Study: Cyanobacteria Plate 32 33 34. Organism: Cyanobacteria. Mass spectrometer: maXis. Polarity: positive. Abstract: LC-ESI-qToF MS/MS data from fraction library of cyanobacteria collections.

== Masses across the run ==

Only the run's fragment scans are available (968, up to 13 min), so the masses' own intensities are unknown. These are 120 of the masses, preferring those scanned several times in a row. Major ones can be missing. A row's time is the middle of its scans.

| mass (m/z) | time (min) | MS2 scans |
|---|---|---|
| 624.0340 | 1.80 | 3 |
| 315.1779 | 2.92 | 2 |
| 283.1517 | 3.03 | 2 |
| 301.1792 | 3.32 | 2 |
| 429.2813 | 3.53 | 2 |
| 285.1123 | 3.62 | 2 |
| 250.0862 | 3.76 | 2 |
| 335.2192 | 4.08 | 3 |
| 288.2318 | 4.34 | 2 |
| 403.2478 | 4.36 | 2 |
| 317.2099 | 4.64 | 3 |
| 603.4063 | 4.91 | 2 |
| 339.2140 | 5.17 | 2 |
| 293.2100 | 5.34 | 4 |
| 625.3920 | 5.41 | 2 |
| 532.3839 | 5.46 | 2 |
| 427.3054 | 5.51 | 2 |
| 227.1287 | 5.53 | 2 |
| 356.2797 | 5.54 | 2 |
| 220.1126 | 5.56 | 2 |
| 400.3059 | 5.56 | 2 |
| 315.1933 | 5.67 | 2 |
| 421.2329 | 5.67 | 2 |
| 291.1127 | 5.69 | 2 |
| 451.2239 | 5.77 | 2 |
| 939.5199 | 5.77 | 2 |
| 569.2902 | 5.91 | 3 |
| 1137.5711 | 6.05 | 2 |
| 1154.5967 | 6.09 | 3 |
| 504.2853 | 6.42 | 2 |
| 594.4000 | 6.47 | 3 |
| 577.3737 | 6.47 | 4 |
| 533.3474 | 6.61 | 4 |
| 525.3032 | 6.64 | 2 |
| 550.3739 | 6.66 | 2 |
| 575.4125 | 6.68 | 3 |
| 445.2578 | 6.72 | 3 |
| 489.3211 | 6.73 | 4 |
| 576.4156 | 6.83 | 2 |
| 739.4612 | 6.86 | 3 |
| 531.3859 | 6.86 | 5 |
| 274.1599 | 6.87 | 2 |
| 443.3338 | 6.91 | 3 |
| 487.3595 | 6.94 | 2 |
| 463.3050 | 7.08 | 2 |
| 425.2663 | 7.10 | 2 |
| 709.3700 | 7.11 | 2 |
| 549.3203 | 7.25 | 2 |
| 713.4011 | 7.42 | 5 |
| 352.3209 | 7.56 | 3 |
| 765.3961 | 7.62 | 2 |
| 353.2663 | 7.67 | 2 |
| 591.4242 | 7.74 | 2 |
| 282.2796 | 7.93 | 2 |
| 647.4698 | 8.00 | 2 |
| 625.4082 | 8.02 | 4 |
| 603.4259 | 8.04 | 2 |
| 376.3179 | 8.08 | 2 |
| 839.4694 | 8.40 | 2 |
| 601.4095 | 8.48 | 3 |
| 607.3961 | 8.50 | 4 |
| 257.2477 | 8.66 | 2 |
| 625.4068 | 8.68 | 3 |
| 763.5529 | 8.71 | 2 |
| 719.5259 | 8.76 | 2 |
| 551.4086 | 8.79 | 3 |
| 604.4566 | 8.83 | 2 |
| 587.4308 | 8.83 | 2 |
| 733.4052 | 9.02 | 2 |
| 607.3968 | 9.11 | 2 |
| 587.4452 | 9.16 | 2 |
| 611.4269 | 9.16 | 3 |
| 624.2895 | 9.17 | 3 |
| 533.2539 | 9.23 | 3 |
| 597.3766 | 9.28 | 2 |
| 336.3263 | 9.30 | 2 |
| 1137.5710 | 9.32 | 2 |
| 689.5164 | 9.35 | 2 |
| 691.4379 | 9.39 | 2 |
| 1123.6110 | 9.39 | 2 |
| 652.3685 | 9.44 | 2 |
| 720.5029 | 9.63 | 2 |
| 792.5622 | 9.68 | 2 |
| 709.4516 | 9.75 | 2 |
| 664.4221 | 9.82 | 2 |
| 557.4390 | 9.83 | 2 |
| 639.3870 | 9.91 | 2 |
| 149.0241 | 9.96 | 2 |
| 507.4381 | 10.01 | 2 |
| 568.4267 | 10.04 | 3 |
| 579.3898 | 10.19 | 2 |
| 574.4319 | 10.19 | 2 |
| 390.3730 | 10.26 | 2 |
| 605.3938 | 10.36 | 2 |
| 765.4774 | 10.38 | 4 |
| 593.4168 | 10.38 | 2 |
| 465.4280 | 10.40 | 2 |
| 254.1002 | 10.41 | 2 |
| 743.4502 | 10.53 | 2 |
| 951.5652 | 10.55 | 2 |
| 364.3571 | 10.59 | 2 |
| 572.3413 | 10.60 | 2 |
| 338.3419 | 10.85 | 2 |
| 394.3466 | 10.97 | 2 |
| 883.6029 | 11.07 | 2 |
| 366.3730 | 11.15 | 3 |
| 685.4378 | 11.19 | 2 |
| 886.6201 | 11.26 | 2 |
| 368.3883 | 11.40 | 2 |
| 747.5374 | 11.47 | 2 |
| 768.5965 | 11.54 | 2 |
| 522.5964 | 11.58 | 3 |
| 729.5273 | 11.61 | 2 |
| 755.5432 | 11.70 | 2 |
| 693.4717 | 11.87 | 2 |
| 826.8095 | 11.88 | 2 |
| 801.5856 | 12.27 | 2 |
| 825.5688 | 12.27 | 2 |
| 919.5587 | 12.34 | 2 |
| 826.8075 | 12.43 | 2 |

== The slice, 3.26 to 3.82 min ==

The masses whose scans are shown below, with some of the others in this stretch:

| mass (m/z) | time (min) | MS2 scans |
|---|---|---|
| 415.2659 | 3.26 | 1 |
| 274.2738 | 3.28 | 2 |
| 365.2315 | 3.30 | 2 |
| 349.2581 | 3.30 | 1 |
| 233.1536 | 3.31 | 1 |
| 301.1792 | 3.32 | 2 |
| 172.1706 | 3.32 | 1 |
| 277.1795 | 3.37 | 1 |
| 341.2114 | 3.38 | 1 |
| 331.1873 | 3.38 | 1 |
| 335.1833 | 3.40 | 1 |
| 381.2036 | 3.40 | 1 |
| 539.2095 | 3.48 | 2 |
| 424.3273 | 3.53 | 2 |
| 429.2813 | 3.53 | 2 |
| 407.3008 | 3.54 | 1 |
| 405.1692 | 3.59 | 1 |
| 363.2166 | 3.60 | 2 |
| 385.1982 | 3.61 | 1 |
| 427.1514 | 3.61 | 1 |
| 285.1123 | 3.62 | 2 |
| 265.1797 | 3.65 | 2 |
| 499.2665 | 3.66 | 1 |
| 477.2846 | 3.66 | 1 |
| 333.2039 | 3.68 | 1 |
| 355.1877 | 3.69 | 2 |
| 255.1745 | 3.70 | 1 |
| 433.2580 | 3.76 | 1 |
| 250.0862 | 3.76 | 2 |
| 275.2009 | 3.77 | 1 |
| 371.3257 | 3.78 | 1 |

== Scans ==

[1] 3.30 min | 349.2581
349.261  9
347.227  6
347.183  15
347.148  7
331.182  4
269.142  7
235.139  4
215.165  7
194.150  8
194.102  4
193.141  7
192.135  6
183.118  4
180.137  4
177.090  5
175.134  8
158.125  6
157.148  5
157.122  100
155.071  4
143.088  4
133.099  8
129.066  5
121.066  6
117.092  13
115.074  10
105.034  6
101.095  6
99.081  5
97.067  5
Ion formula probably C18H37O6+. Confidence 0.63.
Annotated peaks:
349.261: C18H37O6+ precursor
215.165: C12H23O3+
177.090: C11H13O2+
175.134: C9H19O3+
157.122: C9H17O2+
155.071: C8H11O3+
121.066: C8H9O+
117.092: C6H13O2+
115.074: C6H11O2+
105.034: C7H5O+
99.081: C6H11O+

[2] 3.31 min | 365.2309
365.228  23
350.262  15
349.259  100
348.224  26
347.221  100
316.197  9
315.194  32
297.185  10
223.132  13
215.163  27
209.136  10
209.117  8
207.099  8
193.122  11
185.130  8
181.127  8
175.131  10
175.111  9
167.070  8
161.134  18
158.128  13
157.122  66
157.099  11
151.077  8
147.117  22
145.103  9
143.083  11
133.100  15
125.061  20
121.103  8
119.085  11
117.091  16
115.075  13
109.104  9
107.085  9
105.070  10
Precursor loses H2O to 347.221. Fragments with one fitting formula: 147.117 C11H15+, 119.085 C9H11+, 107.085 C8H11+, 105.070 C8H9+.

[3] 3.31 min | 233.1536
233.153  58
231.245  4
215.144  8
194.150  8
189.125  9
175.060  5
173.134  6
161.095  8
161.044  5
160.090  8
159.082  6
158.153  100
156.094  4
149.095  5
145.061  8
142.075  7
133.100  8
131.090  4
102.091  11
Ion formula probably C15H21O2+. Some main peaks are unassigned, so the spectrum may be mixed.

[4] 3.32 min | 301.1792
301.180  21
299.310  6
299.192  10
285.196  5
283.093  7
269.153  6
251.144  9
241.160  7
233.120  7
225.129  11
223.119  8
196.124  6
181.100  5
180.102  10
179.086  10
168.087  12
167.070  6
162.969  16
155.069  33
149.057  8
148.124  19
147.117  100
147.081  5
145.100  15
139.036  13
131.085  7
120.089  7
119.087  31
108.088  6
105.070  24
Ion formula probably C19H25O3+. Confidence 0.70.
Annotated peaks:
301.180: C19H25O3+ precursor
269.153: C18H21O2+
251.144: C18H19O+
241.160: C17H21O+
225.129: C16H17O+
181.100: C14H13+
167.070: C9H11O3+
148.124: C11H16+•
147.117: C11H15+
147.081: C10H11O+
131.085: C10H11+
105.070: C8H9+

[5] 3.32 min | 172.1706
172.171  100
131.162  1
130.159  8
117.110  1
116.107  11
Likely formula C10H21NO ([M+H]+, ion C10H22NO+). Confidence 1.00.
Ranked candidates for C10H21NO [M+H]+:
N,N-Dibutylacetamide, CCCCN(CCCC)C(C)=O (0.38)
other (0.62)
Annotated peaks:
172.171: C10H22NO+ precursor
130.159: C8H20N+
116.107: C6H14NO+

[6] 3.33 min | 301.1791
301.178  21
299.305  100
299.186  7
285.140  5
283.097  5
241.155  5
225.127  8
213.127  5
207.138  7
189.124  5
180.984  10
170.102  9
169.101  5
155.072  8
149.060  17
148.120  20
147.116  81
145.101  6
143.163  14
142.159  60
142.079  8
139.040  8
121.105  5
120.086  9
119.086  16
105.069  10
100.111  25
Fragments with one fitting formula: 169.101 C13H13+, 147.116 C11H15+, 145.101 C11H13+, 142.159 C9H20N+, 139.040 C7H7O3+, 119.086 C9H11+.

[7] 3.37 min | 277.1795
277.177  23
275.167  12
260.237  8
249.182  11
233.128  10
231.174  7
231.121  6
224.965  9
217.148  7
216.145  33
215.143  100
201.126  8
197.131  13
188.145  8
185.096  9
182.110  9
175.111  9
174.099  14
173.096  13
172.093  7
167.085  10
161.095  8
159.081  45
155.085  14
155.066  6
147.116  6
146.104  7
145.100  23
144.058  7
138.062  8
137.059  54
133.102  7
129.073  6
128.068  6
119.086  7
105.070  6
Ion formula C17H25O3+; adduct and structure open. Confidence 0.98.
Annotated peaks:
277.177: C17H25O3+ precursor
231.174: C16H23O+
215.143: C15H19O+
201.126: C14H17O+
175.111: C12H15O+
173.096: C12H13O+
161.095: C11H13O+
159.081: C11H11O+
147.116: C11H15+
137.059: C8H9O2+
133.102: C10H13+
119.086: C9H11+
105.070: C8H9+

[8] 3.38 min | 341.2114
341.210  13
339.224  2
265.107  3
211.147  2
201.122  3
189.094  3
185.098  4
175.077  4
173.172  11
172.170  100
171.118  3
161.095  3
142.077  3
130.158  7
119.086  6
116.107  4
Ion formula C22H29O3+; adduct and structure open. A better scan would help confirm this. Some main peaks are unassigned, so the spectrum may be mixed.

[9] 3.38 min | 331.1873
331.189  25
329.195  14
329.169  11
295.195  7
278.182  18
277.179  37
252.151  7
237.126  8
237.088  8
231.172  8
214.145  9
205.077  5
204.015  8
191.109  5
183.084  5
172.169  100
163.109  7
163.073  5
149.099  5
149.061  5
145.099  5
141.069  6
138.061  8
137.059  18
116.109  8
Ion formula probably C18H28NaO4+. A better scan would help confirm this. Some main peaks are unassigned, so the spectrum may be mixed.

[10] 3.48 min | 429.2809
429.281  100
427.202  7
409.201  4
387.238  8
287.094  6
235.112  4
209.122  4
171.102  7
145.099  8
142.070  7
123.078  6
Ion formula probably C21H42NaO7+. Another ion of the same compound would help confirm this.

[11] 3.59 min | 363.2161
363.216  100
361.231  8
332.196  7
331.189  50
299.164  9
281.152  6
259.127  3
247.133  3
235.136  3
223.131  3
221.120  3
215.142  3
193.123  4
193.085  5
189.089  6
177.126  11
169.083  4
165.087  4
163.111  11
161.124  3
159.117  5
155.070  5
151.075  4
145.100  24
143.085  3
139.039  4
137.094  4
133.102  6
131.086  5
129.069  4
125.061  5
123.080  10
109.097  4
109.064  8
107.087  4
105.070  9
Likely formula C21H30O5 ([M+H]+, ion C21H31O5+). Confidence 0.83.
Annotated peaks:
363.216: C21H31O5+ precursor
332.196: C20H28O4+•
331.189: C20H27O4+
299.164: C19H23O3+
281.152: C19H21O2+
247.133: C15H19O3+
223.131: C13H19O3+
215.142: C15H19O+
193.123: C12H17O2+
193.085: C11H13O3+
163.111: C11H15O+
159.117: C12H15+
155.070: C8H11O3+
151.075: C9H11O2+
145.100: C11H13+
143.085: C11H11+
139.039: C7H7O3+
133.102: C10H13+
131.086: C10H11+
129.069: C10H9+
123.080: C8H11O+
109.064: C7H9O+
105.070: C8H9+

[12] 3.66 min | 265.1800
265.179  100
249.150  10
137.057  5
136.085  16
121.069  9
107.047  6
Ion formula probably C16H25O3+.

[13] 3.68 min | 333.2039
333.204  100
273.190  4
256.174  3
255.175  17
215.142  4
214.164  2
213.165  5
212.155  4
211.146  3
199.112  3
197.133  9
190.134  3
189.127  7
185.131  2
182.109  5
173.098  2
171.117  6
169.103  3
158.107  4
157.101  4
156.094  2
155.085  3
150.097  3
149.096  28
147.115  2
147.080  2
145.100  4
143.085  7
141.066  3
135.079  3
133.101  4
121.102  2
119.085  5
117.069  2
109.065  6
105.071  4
Ion formula C20H29O4+; adduct and structure open. Confidence 1.00.
Annotated peaks:
333.204: C20H29O4+ precursor
255.175: C18H23O+
215.142: C15H19O+
213.165: C16H21+
212.155: C16H20+•
199.112: C14H15O+
197.133: C15H17+
190.134: C13H18O+•
189.127: C13H17O+
182.109: C14H14+•
171.117: C13H15+
157.101: C12H13+
155.085: C12H11+
149.096: C10H13O+
147.080: C10H11O+
145.100: C11H13+
143.085: C11H11+
133.101: C10H13+
121.102: C9H13+
119.085: C9H11+
117.069: C9H9+
109.065: C7H9O+
105.071: C8H9+

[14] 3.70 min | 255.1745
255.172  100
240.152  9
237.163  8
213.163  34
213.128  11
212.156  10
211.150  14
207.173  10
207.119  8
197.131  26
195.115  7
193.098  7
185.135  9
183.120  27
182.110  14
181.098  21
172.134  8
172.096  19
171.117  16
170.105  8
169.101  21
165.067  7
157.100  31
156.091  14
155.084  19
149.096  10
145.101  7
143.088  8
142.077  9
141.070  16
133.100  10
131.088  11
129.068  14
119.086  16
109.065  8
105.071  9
Precursor loses H2O to 237.163, C2H2O to 213.163, C3H6 to 213.128. Fragments with one fitting formula: 171.117 C13H15+, 169.101 C13H13+, 145.101 C11H13+, 141.070 C11H9+, 119.086 C9H11+, 105.071 C8H9+.

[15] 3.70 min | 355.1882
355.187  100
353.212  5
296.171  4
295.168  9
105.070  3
Likely formula C20H28O4 ([M+Na]+, ion C20H28NaO4+). Confidence 0.72.
Ranked candidates for C20H28O4 [M+Na]+:
CC(=O)OC1CCC2C3CCC4=C(O)C(=O)CCC4C3CCC12C (0.08)
CC(=O)OC1CCC=C2C=CC(C)C(CCC3CCCC(=O)O3)C21 (in silico) (0.04)
CC(=O)OC1CCC2C3CCC4=CC(=O)CCC4(O)C3CCC12C (0.04)
other (0.84)
Annotated peaks:
355.187: C20H28NaO4+ precursor
295.168: C18H24NaO2+
105.070: C8H9+

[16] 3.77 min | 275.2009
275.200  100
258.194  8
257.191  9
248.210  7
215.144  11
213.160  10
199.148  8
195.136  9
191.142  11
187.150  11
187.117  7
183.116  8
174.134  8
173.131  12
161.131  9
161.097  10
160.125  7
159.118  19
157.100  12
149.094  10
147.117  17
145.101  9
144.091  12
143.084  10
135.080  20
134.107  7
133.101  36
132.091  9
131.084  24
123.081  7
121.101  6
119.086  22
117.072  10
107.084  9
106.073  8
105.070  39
Ion formula C18H27O2+; adduct and structure open. Confidence 1.00.
Annotated peaks:
275.200: C18H27O2+ precursor
257.191: C18H25O+
199.148: C15H19+
191.142: C13H19O+
161.097: C11H13O+
160.125: C12H16+•
157.100: C12H13+
147.117: C11H15+
145.101: C11H13+
135.080: C9H11O+
133.101: C10H13+
131.084: C10H11+
123.081: C8H11O+
121.101: C9H13+
119.086: C9H11+
105.070: C8H9+

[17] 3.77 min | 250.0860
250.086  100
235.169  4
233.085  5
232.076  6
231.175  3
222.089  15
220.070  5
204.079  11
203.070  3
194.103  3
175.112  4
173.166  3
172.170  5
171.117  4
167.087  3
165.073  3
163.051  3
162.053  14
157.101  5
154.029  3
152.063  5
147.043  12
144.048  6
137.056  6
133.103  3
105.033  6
Likely formula C16H11NO2 ([M+H]+, ion C16H12NO2+).

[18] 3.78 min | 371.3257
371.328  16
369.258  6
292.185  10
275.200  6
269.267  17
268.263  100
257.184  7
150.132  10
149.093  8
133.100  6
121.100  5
Ion formula C21H43N2O3+; adduct and structure open. Confidence 0.98. Class: Carboxylic acids and derivatives.
Annotated peaks:
371.328: C21H43N2O3+ precursor
268.263: C17H34NO+
257.184: C13H25N2O3+
149.093: C5H13N2O3+
133.100: C10H13+
121.100: C9H13+

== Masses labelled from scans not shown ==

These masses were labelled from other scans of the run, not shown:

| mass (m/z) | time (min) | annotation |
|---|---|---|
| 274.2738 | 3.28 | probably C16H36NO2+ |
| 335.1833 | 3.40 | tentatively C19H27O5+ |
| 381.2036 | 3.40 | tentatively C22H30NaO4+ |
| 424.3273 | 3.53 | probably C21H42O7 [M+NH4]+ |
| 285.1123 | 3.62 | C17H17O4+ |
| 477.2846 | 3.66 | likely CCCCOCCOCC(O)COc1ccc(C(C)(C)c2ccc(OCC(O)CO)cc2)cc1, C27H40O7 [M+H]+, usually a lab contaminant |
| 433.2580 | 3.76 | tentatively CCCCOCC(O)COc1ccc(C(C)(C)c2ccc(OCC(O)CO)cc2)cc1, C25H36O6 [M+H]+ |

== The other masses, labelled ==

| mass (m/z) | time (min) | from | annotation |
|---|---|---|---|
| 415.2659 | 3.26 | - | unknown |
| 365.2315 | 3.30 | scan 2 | unknown |
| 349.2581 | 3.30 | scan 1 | tentatively C18H37O6+ |
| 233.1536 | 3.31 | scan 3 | tentatively C15H21O2+ (the spectrum may be mixed) |
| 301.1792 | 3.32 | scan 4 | tentatively C19H25O3+ |
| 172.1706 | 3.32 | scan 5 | probably C10H21NO [M+H]+ |
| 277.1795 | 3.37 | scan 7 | C17H25O3+ |
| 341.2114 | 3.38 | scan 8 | probably C22H29O3+ (the spectrum may be mixed) |
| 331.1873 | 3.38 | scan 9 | tentatively C18H28NaO4+ (the spectrum may be mixed) |
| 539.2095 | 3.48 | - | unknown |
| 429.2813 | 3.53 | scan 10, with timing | probably [M+Na]+ of the molecule that gives 424.3273 (C21H42O7) |
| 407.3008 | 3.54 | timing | probably [M+H]+ of the molecule that gives 424.3273 (C21H42O7) |
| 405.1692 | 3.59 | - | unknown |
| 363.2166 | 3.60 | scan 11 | probably C21H30O5 [M+H]+ |
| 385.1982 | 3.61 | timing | probably [M+Na]+ of the molecule that gives 363.2166 (C21H30O5) |
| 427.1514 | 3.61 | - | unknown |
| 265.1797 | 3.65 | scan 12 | tentatively C16H25O3+ |
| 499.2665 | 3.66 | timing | probably [M+Na]+ of the molecule that gives 477.2846 (C27H40O7), usually a lab contaminant |
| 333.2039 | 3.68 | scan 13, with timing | probably [M+H]+ of the molecule that gives 355.1877 (C20H28O4) |
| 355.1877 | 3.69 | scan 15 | probably C20H28O4 [M+Na]+ |
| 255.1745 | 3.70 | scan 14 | unknown |
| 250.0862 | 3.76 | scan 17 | probably C16H11NO2 [M+H]+ |
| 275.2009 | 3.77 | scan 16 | C18H27O2+ |
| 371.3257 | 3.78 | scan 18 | C21H43N2O3+ |

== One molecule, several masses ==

- At 3.53 min, 3 masses probably come from one molecule, C21H42O7: 424.3273 [M+NH4]+, 407.3008 [M+H]+ and 429.2813 [M+Na]+.
- At 3.60 min, 2 masses probably come from one molecule, C21H30O5: 363.2166 [M+H]+ and 385.1982 [M+Na]+.
- At 3.66 min, 2 masses probably come from one molecule, likely CCCCOCCOCC(O)COc1ccc(C(C)(C)c2ccc(OCC(O)CO)cc2)cc1 (C27H40O7), usually a lab contaminant: 477.2846 [M+H]+ and 499.2665 [M+Na]+.
- At 3.69 min, 2 masses probably come from one molecule, C20H28O4: 355.1877 [M+Na]+ and 333.2039 [M+H]+.